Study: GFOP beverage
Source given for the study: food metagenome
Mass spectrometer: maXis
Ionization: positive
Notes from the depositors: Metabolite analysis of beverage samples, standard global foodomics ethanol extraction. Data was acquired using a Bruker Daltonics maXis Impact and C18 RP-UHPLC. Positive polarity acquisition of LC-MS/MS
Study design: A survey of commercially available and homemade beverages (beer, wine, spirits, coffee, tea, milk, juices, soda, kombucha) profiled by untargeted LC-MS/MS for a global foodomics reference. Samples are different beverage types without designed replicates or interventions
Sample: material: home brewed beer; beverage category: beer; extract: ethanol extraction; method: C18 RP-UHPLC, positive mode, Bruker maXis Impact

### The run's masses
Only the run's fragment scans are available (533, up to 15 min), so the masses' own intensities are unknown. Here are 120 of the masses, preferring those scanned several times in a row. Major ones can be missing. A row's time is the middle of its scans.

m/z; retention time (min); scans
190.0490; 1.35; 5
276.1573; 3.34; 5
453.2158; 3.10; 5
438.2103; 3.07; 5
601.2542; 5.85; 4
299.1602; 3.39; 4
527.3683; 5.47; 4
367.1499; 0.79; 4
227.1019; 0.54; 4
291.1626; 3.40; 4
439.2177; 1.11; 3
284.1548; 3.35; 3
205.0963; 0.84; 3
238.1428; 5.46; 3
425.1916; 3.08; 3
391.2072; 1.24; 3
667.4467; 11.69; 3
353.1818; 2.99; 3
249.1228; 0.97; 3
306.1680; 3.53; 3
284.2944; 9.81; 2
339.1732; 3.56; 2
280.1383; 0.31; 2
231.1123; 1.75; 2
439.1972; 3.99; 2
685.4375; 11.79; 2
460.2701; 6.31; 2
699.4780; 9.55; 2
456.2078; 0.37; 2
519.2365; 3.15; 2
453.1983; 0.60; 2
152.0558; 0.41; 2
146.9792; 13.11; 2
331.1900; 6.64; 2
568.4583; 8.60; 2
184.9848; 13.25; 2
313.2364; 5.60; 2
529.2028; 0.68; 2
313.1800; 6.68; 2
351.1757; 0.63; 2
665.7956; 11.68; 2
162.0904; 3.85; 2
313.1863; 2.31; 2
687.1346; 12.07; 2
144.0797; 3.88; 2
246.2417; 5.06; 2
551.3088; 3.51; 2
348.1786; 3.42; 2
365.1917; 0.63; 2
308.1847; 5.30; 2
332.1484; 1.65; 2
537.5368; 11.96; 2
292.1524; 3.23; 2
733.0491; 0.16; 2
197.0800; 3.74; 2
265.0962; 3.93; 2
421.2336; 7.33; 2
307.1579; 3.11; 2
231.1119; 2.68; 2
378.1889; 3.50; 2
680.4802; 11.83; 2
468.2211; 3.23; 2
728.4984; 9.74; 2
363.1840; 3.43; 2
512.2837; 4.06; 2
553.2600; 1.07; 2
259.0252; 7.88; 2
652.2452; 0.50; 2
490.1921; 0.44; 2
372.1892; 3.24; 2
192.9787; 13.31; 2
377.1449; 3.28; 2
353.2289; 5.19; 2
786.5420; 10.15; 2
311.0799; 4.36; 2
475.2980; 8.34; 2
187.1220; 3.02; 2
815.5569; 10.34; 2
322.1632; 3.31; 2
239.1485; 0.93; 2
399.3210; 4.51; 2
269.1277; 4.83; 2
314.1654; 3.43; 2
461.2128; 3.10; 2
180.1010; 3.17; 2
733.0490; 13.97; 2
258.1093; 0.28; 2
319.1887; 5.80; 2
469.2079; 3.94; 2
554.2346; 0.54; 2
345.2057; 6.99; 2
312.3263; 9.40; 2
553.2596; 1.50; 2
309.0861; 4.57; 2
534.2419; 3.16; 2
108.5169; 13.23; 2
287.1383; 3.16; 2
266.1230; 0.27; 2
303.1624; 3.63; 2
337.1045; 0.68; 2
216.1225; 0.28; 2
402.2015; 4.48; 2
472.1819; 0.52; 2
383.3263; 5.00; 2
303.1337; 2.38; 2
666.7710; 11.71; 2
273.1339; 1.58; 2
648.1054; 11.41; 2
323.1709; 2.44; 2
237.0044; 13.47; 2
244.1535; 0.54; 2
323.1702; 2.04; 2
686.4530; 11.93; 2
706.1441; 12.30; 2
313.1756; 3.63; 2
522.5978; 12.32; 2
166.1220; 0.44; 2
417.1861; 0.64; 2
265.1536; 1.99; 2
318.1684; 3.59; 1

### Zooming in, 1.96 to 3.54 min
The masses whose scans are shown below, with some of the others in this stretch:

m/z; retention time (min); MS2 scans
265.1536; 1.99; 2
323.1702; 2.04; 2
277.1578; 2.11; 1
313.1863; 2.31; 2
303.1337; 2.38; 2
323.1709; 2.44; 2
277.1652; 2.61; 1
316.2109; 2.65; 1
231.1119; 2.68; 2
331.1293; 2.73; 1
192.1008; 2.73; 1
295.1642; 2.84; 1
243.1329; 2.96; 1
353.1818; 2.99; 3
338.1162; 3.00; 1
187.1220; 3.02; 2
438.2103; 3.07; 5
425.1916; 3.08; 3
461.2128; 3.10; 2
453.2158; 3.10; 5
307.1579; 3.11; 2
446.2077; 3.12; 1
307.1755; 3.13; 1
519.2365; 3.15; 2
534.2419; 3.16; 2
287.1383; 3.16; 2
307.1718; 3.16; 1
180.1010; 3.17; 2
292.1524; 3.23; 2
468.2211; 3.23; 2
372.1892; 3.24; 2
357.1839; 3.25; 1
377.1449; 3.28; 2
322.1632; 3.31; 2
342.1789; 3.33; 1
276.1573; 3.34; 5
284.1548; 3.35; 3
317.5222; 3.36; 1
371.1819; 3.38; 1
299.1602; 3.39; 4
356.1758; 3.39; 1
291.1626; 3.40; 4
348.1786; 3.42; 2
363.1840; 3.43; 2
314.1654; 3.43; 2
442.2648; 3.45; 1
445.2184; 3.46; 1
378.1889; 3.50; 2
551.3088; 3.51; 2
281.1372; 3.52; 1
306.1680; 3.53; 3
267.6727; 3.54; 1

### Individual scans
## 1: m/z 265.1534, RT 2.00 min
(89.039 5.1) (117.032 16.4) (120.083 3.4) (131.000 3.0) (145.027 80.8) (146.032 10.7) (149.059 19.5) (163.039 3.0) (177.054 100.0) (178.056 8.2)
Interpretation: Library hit: Feruloylputrescine; C14H20N2O3; [M+H]+; COc1cc(C=CC(=O)NCCCCN)ccc1O.
Assigned peaks:
89.039 = C7H5+ loss of C7H16N2O3
117.032 = C8H5O+ loss of C6H16N2O2
145.027 = C9H5O2+
149.059 = C9H9O2+ from *C=Cc1ccc(O)c(OC)c1
177.054 = C10H9O3+ feruloyl acylium

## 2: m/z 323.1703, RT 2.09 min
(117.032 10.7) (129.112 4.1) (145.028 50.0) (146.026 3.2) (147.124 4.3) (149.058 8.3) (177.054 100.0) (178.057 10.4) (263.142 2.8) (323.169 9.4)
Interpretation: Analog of Feruloyl agmatine (COc1cc(C=CC(=O)NCCCCN=C(N)N)ccc1O); mass difference +15.9949, +O. That gives C15H22N4O4 ([M+H]+). The scaffold is a hypothesis.
Assigned peaks:
117.032 = C8H5O+
145.028 = C9H5O2+ loss of C6H18N4O2
149.058 = C9H9O2+ loss of C6H14N4O2
177.054 = C10H9O3+ loss of C5H14N4O
323.169 = C15H23N4O4+ precursor

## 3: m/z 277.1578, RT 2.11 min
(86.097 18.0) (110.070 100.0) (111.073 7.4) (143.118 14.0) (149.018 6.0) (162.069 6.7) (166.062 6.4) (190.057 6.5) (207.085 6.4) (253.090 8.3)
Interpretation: By mass alone: 143.118 C7H15N2O+, 86.097 C5H12N+. Often a marker: 86.097 (leucine or isoleucine immonium); isomers are possible.

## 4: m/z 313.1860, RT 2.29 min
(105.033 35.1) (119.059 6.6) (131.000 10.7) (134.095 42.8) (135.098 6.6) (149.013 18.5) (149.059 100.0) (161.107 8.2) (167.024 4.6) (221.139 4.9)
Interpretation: Ranked ion formulas (unconfirmed): C14H25N4O4+, score 0.20.

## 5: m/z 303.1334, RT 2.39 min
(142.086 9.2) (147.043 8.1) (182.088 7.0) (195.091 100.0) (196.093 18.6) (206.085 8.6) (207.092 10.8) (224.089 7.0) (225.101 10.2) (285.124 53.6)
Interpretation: Tentatively Aspergillspin B, OCC(O)C(O)CC(O)c1nccc2c1[nH]c1ccccc12 (C16H18N2O4, [M+H]+).
Assigned peaks:
142.086 = C7H12NO2+ loss of C9H7NO2
147.043 = C9H7O2+ loss of C7H12N2O2
195.091 = C13H11N2+ loss of C3H8O4
207.092 = C14H11N2+
224.089 = C11H14NO4+ loss of C5H5N
225.101 = C14H13N2O+ loss of C2H6O3
285.124 = C16H17N2O3+ loss of H2O
Possible structures for C16H18N2O4 [M+H]+ (probability):
Aspergillspin B, OCC(O)C(O)CC(O)c1nccc2c1[nH]c1ccccc12, p=61%
something else, p=39%

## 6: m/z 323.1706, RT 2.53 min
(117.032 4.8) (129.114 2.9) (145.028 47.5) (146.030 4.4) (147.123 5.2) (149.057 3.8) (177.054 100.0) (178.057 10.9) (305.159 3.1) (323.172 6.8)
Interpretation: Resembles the [M+H]+ spectrum of Feruloyl agmatine (COc1cc(C=CC(=O)NCCCCN=C(N)N)ccc1O, m/z 307.1765); the precursor differs by +O. Formula C15H22N4O4, [M+H]+. Reads as an extra oxygen (hydroxylated or oxidized form). The scaffold is a hypothesis.
Assigned peaks:
117.032 = C8H5O+
145.028 = C9H5O2+ loss of C6H18N4O2
147.123 = C5H15N4O+ loss of C10H8O3
177.054 = C10H9O3+ loss of C5H14N4O
323.172 = C15H23N4O4+ precursor

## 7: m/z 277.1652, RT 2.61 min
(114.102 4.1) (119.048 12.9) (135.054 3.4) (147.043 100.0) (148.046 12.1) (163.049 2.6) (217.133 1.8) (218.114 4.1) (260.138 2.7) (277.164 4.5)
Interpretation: [M+H]+, C14H20N4O2, NC(N)=NCCCCNC(=O)C=Cc1ccc(O)cc1, Coumaroyl agmatine [level 2] Regioisomers cannot be ruled out by MS2.
Assigned peaks:
114.102 = C5H12N3+ from *CCCCN=C(N)N
119.048 = C8H7O+ from *C=Cc1ccc(O)cc1
147.043 = C9H7O2+ coumaroyl acylium
217.133 = C13H17N2O+ loss of CH4N2O
260.138 = C14H18N3O2+ loss of NH3
277.164 = C14H21N4O2+ precursor

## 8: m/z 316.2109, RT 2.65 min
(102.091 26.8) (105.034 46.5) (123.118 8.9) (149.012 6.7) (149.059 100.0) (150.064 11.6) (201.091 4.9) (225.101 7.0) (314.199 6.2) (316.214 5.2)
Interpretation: Likely formula C16H29NO5 ([M+H]+, ion C16H30NO5+). A better scan would help confirm this.
Assigned peaks:
102.091 = C5H12NO+
105.034 = C7H5O+
149.059 = C9H9O2+
316.214 = C16H30NO5+ precursor
Possible structures for C16H29NO5 [M+H]+ (probability):
COC(=O)CCC(=O)OCCN1C(C)(C)CC(O)CC1(C)C, p=9%
CC1(C)CC(OC(=O)CCCC(=O)O)CC(C)(C)N1CCO (in silico), p=3%
something else, p=88%

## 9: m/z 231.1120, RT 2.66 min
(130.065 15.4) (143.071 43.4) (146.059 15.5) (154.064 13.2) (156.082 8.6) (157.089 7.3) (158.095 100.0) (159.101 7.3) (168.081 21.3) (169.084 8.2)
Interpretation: [M+H]+, C13H14N2O2, CC1NC(C(=O)O)Cc2c1[nH]c1ccccc21, Tetrahydroharman-3-carboxylic acid [level 2].
Assigned peaks:
130.065 = C9H8N+ indolylmethyl (quinolinium)
143.071 = C10H9N+•
146.059 = C9H8NO+ loss of C4H7NO
154.064 = C11H8N+ loss of C2H7NO2
158.095 = C11H12N+ loss of C2H3NO2
168.081 = C12H10N+ loss of CH5NO2

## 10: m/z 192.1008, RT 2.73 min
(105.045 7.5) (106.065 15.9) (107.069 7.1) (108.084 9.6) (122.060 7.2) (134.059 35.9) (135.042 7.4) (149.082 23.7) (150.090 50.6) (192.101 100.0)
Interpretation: Ion formula C11H14NO2+; adduct and structure open.
Assigned peaks:
106.065 = C7H8N+ loss of C4H6O2
122.060 = C7H8NO+ loss of C4H6O
134.059 = C8H8NO+ loss of C3H6O
135.042 = C8H7O2+ loss of C3H7N
149.082 = C9H11NO+•
150.090 = C9H12NO+ loss of C2H2O
192.101 = C11H14NO2+ precursor

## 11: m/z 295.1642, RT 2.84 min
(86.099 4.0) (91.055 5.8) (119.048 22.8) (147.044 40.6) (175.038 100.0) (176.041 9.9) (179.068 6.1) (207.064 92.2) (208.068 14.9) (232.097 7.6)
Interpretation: Ion formula C15H23N2O4+; adduct and structure open.
Assigned peaks:
119.048 = C8H7O+ loss of C7H16N2O3
147.044 = C9H7O2+ loss of C6H16N2O2
179.068 = C10H11O3+ loss of C5H12N2O
207.064 = C11H11O4+ loss of C4H12N2

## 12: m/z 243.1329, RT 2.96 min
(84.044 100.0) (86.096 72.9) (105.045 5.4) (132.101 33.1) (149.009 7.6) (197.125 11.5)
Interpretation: Ion formula C11H19N2O4+; adduct and structure open. Class: Carboxylic acids and derivatives.
Assigned peaks:
84.044 = C4H6NO+ loss of C7H13NO3
86.096 = C5H12N+ loss of C6H7NO4
105.045 = C6H5N2+
132.101 = C6H14NO2+ loss of C5H5NO2

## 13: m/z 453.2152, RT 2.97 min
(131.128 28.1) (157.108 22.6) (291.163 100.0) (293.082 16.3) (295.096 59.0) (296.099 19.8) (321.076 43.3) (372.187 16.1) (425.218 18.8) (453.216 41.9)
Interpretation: Losses from the precursor: CO to 425.218, C6H10O5 to 291.163. By mass alone: 131.128 C5H15N4+.

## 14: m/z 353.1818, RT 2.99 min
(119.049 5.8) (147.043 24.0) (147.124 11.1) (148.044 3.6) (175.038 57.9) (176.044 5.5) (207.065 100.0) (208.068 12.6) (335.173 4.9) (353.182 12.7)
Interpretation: Likely formula C16H24N4O5 ([M+H]+, ion C16H25N4O5+).
Assigned peaks:
119.049 = C8H7O+
147.043 = C9H7O2+
147.124 = C5H15N4O+
175.038 = C10H7O3+ loss of C6H18N4O2
207.065 = C11H11O4+ loss of C5H14N4O
353.182 = C16H25N4O5+ precursor
Possible structures for C16H24N4O5 [M+H]+ (probability):
COc1cc(C=CC(=O)NCCC(O)CN=C(N)N)cc(OC)c1O (in silico), p=15%
COc1cc(C=CC(=O)NCC(O)CCN=C(N)N)cc(OC)c1O (in silico), p=3%
something else, p=82%

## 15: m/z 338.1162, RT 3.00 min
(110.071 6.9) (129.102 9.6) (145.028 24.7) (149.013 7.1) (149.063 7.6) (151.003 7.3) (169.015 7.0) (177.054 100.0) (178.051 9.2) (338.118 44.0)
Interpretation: Ranked ion formulas (unconfirmed): C15H20N3O4S+, score 0.53. The first would be C15H19N3O4S as [M+H]+. Under C15H20N3O4S+: assigned product ions: 178.051 C6H12NO3S+, 177.054 C10H9O3+, 149.063 C6H13O2S+, 145.028 C9H5O2+, 129.102 C6H13N2O+, 110.071 C5H8N3+.

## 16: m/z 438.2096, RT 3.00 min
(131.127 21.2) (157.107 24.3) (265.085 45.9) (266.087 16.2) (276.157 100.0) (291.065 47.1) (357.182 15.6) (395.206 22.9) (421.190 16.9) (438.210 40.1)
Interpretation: Losses from the precursor: C6H10O5 to 276.157.

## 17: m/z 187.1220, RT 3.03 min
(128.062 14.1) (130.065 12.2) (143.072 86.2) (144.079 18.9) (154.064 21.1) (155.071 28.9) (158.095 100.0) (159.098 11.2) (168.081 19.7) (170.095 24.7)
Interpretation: Tentatively Tetrahydroharman, CC1NCCc2c1[nH]c1ccccc21 (C12H14N2, [M+H]+).
Assigned peaks:
128.062 = C10H8+•
130.065 = C9H8N+ loss of C3H7N
143.072 = C10H9N+•
144.079 = C10H10N+ loss of C2H5N
155.071 = C11H9N+•
158.095 = C11H12N+ loss of CH3N
170.095 = C12H12N+ loss of NH3
Possible structures for C12H14N2 [M+H]+ (probability):
Tetrahydroharman, CC1NCCc2c1[nH]c1ccccc21, p=62%
1-methyl-2,3,4,5-tetrahydro-1H-pyrido[4,3-b]indole, CC1NCCc2[nH]c3ccccc3c21, p=6%
something else, p=32%

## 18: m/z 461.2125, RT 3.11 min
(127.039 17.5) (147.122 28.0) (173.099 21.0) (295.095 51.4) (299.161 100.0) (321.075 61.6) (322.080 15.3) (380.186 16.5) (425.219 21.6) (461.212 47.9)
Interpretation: Losses from the precursor: C6H10O5 to 299.161. By mass alone: 147.122 C5H15N4O+, 127.039 C6H7O3+.

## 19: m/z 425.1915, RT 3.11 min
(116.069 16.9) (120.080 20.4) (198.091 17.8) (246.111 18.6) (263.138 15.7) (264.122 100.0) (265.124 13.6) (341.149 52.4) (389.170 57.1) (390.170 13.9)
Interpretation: Likely formula C20H28N2O8 ([M+H]+, ion C20H29N2O8+). Class: Carboxylic acids and derivatives.
Assigned peaks:
116.069 = C5H10NO2+
120.080 = C8H10N+
198.091 = C13H12NO+
246.111 = C14H16NO3+ loss of C6H13NO5
263.138 = C14H19N2O3+ loss of C6H10O5
264.122 = C14H18NO4+ loss of C6H11NO4
341.149 = C19H21N2O4+
389.170 = C20H25N2O6+ loss of 2 H2O
Possible structures for C20H28N2O8 [M+H]+ (probability):
O=C(CNC(Cc1ccccc1)C(=O)N1CCCC1C(=O)O)C(O)C(O)C(O)CO (in silico), p=19%
O=C(O)C1CCCN1C(=O)C(Cc1ccccc1)NCC1(O)OC(CO)C(O)C1O (in silico), p=4%
something else, p=77%

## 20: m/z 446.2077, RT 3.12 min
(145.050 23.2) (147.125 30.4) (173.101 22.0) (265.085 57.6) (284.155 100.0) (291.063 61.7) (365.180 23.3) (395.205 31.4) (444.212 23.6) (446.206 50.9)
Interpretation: Losses from the precursor: C6H10O5 to 284.155. By mass alone: 173.101 C6H13N4O2+.

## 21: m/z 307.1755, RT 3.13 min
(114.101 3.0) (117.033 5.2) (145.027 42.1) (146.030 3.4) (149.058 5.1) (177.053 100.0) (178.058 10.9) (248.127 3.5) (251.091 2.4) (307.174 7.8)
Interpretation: Formula C15H22N4O3, ion [M+H]+. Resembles Feruloyl agmatine (COc1cc(C=CC(=O)NCCCCN=C(N)N)ccc1O) but not peak for peak; possibly an isomer.
Assigned peaks:
114.101 = C5H12N3+ loss of C10H11NO3
117.033 = C8H5O+ loss of C7H18N4O2
145.027 = C9H5O2+ loss of C6H18N4O
149.058 = C9H9O2+ loss of C6H14N4O
177.053 = C10H9O3+ loss of C5H14N4
248.127 = C14H18NO3+ loss of CH5N3
307.174 = C15H23N4O3+ precursor

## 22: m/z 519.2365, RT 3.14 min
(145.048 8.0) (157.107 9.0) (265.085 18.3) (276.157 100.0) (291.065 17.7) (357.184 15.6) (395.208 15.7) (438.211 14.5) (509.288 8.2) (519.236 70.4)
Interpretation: Losses from the precursor: C6H10O5 to 357.184.

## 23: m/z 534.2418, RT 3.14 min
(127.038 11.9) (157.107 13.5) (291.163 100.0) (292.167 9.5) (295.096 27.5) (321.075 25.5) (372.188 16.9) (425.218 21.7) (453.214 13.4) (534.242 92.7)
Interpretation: Losses from the precursor: C6H10O5 to 372.188.

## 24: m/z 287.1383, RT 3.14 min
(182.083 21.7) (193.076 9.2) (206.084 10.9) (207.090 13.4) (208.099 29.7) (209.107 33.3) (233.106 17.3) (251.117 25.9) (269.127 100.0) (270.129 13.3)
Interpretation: Likely formula C16H18N2O3 ([M+H]+, ion C16H19N2O3+).
Assigned peaks:
182.083 = C12H10N2+•
193.076 = C13H9N2+
206.084 = C14H10N2+•
207.090 = C14H11N2+
208.099 = C14H12N2+•
209.107 = C14H13N2+ loss of C2H6O3
233.106 = C16H13N2+ loss of 3 H2O
251.117 = C16H15N2O+ loss of 2 H2O
269.127 = C16H17N2O2+ loss of H2O
Possible structures for C16H18N2O3 [M+H]+ (probability):
5-(9H-pyrido[3,4-b]indol-1-yl)pentane-1,2,5-triol, OCC(O)CCC(O)c1nccc2c1[nH]c1ccccc12 (in silico), p=7%
CC(C(O)CO)C(O)c1nccc2c1[nH]c1ccccc12 (in silico), p=5%
OCC(O)C(O)CCc1nccc2c1[nH]c1ccccc12 (in silico), p=3%
something else, p=85%

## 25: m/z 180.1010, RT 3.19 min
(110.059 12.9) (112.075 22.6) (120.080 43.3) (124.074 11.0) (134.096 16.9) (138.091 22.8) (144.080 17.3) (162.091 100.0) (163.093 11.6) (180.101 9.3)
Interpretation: Likely formula C10H13NO2 ([M+H]+, ion C10H14NO2+).
Assigned peaks:
110.059 = C6H8NO+ loss of C4H6O
112.075 = C6H10NO+ loss of C4H4O
120.080 = C8H10N+ loss of C2H4O2
124.074 = C7H10NO+ loss of C3H4O
134.096 = C9H12N+ loss of CH2O2
138.091 = C8H12NO+ loss of C2H2O
144.080 = C10H10N+ loss of 2 H2O
162.091 = C10H12NO+ loss of H2O
180.101 = C10H14NO2+ precursor

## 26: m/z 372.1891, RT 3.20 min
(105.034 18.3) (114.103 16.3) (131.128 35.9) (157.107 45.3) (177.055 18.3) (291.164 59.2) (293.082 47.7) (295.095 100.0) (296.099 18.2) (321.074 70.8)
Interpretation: By mass alone: 131.128 C5H15N4+.

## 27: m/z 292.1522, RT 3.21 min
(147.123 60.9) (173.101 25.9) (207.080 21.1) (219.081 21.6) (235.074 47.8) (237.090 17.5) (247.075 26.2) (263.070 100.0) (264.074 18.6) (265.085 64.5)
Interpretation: By mass alone: 173.101 C6H13N4O2+, 147.123 C5H15N4O+.

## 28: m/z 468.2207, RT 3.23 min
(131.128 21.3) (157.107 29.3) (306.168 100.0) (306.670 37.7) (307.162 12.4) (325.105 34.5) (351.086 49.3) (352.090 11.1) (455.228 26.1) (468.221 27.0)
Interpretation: Losses from the precursor: C6H10O5 to 306.168. By mass alone: 131.128 C5H15N4+.

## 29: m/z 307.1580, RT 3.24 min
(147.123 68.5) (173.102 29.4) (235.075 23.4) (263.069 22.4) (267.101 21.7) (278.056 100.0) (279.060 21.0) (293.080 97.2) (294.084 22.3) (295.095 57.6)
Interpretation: Reads as metal adduct ion.

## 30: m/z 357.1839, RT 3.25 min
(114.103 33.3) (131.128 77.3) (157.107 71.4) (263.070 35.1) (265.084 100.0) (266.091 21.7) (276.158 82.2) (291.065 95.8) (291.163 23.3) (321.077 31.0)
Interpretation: By mass alone: 131.128 C5H15N4+.

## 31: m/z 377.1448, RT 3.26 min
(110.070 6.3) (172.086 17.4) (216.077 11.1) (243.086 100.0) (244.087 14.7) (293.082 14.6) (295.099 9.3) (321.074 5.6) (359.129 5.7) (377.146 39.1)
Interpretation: Likely Riboflavin, Cc1cc2nc3c(=O)[nH]c(=O)nc-3n(CC(O)C(O)C(O)CO)c2cc1C (C17H20N4O6, [M+H]+).
Assigned peaks:
110.070 = C5H8N3+
172.086 = C10H10N3+
377.146 = C17H21N4O6+ precursor
Possible structures for C17H20N4O6 [M+H]+ (probability):
Riboflavin, Cc1cc2nc3c(=O)[nH]c(=O)nc-3n(CC(O)C(O)C(O)CO)c2cc1C, p=88%
something else, p=12%

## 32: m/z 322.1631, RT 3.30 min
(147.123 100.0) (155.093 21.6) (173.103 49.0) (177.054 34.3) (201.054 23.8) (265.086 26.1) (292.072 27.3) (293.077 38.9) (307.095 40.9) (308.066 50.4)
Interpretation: By mass alone: 147.123 C5H15N4O+.

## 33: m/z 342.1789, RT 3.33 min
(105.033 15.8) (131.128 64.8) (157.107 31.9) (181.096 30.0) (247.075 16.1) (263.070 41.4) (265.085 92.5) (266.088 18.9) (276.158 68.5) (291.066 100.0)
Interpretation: By mass alone: 131.128 C5H15N4+.

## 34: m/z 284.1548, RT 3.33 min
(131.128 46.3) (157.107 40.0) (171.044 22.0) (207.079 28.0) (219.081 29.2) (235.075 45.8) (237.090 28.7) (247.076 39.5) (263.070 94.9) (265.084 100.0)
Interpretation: By mass alone: 131.128 C5H15N4+.

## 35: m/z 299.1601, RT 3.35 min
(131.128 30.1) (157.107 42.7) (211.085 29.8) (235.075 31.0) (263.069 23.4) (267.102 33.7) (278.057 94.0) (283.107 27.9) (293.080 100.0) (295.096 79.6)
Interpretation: By mass alone: 131.128 C5H15N4+.

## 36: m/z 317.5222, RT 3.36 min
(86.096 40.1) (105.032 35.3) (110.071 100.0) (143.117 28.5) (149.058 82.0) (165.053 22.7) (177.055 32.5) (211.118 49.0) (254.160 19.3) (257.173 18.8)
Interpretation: By mass alone: 86.096 C5H12N+. Often a marker: 86.096 (leucine or isoleucine immonium); isomers are possible.

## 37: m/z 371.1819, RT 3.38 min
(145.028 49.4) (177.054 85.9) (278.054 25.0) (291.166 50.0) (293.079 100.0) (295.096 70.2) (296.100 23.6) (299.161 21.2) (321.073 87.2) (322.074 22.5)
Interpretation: Unknown.

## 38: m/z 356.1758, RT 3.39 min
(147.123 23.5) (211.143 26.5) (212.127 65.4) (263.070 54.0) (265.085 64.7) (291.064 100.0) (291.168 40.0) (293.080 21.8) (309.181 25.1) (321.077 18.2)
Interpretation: By mass alone: 147.123 C5H15N4O+.

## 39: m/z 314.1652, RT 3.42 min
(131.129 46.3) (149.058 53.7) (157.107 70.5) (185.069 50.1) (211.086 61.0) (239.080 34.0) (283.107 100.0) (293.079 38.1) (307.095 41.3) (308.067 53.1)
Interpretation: By mass alone: 131.129 C5H15N4+.

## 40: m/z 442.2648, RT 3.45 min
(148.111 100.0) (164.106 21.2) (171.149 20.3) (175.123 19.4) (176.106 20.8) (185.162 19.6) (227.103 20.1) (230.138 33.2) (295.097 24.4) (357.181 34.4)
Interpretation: Likely formula C20H35N5O6 ([M+H]+, ion C20H36N5O6+). A better scan would help confirm this.
Assigned peaks:
148.111 = C10H14N+
164.106 = C10H14NO+
171.149 = C9H19N2O+
175.123 = C11H15N2+
176.106 = C11H14NO+
227.103 = C10H15N2O4+
Possible structures for C20H35N5O6 [M+H]+ (probability):
CCC(C)C(NC(=O)C1CCCN1C(=O)C(NC(=O)C(N)CC(N)=O)C(C)C)C(=O)O (in silico), p=10%
CC(C)CC(NC(=O)C1CCCN1C(=O)C(NC(=O)C(N)CC(N)=O)C(C)C)C(=O)O (in silico), p=5%
something else, p=85%

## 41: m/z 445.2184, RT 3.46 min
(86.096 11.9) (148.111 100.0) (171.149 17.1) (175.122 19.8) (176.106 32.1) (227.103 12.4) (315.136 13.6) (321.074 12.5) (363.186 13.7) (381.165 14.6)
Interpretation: By mass alone: 148.111 C10H14N+, 86.096 C5H12N+.

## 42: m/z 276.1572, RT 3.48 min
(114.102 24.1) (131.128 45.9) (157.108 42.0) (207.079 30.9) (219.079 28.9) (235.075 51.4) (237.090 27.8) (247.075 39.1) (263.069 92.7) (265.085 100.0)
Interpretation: By mass alone: 131.128 C5H15N4+.

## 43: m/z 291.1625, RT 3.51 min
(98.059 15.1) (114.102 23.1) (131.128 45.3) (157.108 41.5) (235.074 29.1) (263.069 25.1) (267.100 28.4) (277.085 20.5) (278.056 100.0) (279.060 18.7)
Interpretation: By mass alone: 131.128 C5H15N4+.

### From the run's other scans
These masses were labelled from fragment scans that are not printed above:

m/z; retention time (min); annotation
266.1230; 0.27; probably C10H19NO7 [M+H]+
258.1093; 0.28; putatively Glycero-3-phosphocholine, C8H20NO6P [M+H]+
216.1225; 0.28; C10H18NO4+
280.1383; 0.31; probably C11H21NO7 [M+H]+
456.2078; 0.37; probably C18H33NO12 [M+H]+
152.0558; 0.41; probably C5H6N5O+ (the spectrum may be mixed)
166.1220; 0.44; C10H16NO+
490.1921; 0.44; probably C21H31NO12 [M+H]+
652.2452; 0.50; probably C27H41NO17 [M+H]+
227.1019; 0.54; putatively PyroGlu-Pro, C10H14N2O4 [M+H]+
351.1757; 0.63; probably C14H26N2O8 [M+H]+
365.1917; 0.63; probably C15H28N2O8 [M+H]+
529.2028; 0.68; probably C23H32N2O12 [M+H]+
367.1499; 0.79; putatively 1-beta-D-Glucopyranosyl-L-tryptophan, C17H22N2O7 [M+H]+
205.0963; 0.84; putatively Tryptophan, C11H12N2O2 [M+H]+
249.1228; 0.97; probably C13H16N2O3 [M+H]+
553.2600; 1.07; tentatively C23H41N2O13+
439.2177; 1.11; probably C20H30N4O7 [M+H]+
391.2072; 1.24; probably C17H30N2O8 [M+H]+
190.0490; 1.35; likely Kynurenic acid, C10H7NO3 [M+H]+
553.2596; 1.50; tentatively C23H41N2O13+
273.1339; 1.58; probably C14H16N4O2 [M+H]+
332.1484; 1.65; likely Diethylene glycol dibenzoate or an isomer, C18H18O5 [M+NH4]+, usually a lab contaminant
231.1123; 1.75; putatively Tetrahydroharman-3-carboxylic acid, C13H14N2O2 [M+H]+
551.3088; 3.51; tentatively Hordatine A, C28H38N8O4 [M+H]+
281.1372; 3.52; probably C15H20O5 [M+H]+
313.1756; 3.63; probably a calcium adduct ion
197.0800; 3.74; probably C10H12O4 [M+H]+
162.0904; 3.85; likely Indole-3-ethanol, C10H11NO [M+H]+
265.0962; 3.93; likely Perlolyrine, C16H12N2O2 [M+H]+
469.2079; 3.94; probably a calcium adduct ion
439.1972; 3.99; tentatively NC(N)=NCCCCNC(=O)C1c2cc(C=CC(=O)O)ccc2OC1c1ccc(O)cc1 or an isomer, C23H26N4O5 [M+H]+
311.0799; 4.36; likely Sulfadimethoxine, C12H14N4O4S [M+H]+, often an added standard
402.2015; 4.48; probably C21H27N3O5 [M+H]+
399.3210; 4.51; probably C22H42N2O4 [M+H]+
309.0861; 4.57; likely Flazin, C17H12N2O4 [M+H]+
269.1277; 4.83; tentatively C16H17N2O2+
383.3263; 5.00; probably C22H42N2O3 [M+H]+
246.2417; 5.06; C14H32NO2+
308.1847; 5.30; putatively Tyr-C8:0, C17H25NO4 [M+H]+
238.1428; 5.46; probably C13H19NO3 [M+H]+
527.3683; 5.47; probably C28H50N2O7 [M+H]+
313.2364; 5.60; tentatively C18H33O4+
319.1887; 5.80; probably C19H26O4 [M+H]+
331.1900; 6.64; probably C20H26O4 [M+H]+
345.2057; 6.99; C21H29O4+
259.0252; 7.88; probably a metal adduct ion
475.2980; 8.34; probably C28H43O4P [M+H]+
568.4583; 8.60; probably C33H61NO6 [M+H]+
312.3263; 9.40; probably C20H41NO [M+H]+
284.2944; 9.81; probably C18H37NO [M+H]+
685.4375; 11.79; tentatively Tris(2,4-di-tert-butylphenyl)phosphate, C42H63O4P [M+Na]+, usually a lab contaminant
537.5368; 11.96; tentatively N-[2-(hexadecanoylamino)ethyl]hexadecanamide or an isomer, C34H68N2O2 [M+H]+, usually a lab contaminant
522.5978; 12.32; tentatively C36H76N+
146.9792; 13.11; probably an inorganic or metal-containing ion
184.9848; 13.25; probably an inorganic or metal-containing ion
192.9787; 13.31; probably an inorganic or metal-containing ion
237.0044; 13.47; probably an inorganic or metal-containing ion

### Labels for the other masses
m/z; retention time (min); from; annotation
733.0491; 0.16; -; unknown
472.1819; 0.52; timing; probably [M+H-H2O]+ of the molecule that gives 490.1921 (C21H31NO12)
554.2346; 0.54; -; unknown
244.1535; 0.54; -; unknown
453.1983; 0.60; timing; probably [2M+H]+ of the molecule that gives 227.1019 (putatively PyroGlu-Pro)
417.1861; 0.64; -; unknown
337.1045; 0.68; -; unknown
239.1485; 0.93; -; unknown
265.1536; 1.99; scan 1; putatively Feruloylputrescine, C14H20N2O3 [M+H]+
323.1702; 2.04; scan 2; probably C15H22N4O4 [M+H]+
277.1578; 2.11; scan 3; unknown
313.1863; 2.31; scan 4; unknown
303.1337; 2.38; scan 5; tentatively Aspergillspin B, C16H18N2O4 [M+H]+
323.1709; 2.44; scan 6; probably C15H22N4O4 [M+H]+
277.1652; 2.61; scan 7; putatively Coumaroyl agmatine, C14H20N4O2 [M+H]+
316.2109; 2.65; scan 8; probably C16H29NO5 [M+H]+
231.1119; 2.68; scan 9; putatively Tetrahydroharman-3-carboxylic acid, C13H14N2O2 [M+H]+
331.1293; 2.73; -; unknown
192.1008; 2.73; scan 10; C11H14NO2+
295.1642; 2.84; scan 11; C15H23N2O4+
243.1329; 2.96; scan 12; C11H19N2O4+
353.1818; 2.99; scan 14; probably C16H24N4O5 [M+H]+
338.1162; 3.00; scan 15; unknown
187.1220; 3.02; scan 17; tentatively Tetrahydroharman, C12H14N2 [M+H]+
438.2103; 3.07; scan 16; unknown
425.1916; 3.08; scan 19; probably C20H28N2O8 [M+H]+
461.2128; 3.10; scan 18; unknown
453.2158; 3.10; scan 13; unknown
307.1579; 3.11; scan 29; probably a metal adduct ion
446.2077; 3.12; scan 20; unknown
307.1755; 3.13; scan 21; tentatively Feruloyl agmatine or an isomer, C15H22N4O3 [M+H]+
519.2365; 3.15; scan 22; unknown
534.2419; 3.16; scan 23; unknown
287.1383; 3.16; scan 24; probably C16H18N2O3 [M+H]+
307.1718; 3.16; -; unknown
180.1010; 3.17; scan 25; probably C10H13NO2 [M+H]+
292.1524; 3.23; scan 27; unknown
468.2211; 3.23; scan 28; unknown
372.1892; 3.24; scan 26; unknown
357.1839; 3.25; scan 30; unknown
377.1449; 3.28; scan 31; likely Riboflavin, C17H20N4O6 [M+H]+
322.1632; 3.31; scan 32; unknown
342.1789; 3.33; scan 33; unknown
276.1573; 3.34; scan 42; unknown
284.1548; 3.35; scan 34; unknown
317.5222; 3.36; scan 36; unknown
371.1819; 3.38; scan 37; unknown
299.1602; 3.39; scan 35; unknown
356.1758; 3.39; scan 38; unknown
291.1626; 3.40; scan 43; unknown
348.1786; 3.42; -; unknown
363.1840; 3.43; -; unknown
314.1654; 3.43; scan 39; unknown
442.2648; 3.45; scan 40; probably C20H35N5O6 [M+H]+
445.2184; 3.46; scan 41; unknown
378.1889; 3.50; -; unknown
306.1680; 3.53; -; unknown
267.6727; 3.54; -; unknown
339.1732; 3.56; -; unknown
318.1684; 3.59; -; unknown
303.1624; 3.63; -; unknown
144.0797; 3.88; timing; probably [M+H-H2O]+ of the molecule that gives 162.0904 (likely Indole-3-ethanol)
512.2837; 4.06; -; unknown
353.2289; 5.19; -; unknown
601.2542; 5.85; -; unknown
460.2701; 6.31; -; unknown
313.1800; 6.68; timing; probably [M+H-H2O]+ of the molecule that gives 331.1900 (C20H26O4)
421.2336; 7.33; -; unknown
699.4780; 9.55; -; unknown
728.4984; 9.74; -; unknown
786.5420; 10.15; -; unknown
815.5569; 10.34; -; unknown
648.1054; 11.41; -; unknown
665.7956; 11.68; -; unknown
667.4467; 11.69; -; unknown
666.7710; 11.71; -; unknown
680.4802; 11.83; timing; probably [M+NH4]+ of the molecule that gives 685.4375 (tentatively Tris(2,4-di-tert-butylphenyl)phosphate), usually a lab contaminant
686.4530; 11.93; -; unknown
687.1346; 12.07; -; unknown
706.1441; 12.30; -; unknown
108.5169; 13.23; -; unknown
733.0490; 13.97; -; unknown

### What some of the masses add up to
- At 0.44 min, 2 masses probably come from one molecule, C21H31NO12: 490.1921 [M+H]+ and 472.1819 [M+H-H2O]+.
- At 0.54 min, 2 masses probably come from one molecule, putatively PyroGlu-Pro (C10H14N2O4): 227.1019 [M+H]+ and 453.1983 [2M+H]+.
- At 3.85 min, 2 masses probably come from one molecule, likely Indole-3-ethanol (C10H11NO): 162.0904 [M+H]+ and 144.0797 [M+H-H2O]+.
- At 6.64 min, 2 masses probably come from one molecule, C20H26O4: 331.1900 [M+H]+ and 313.1800 [M+H-H2O]+.
- At 11.79 min, 2 masses probably come from one molecule, tentatively Tris(2,4-di-tert-butylphenyl)phosphate (C42H63O4P), usually a lab contaminant: 685.4375 [M+Na]+ and 680.4802 [M+NH4]+.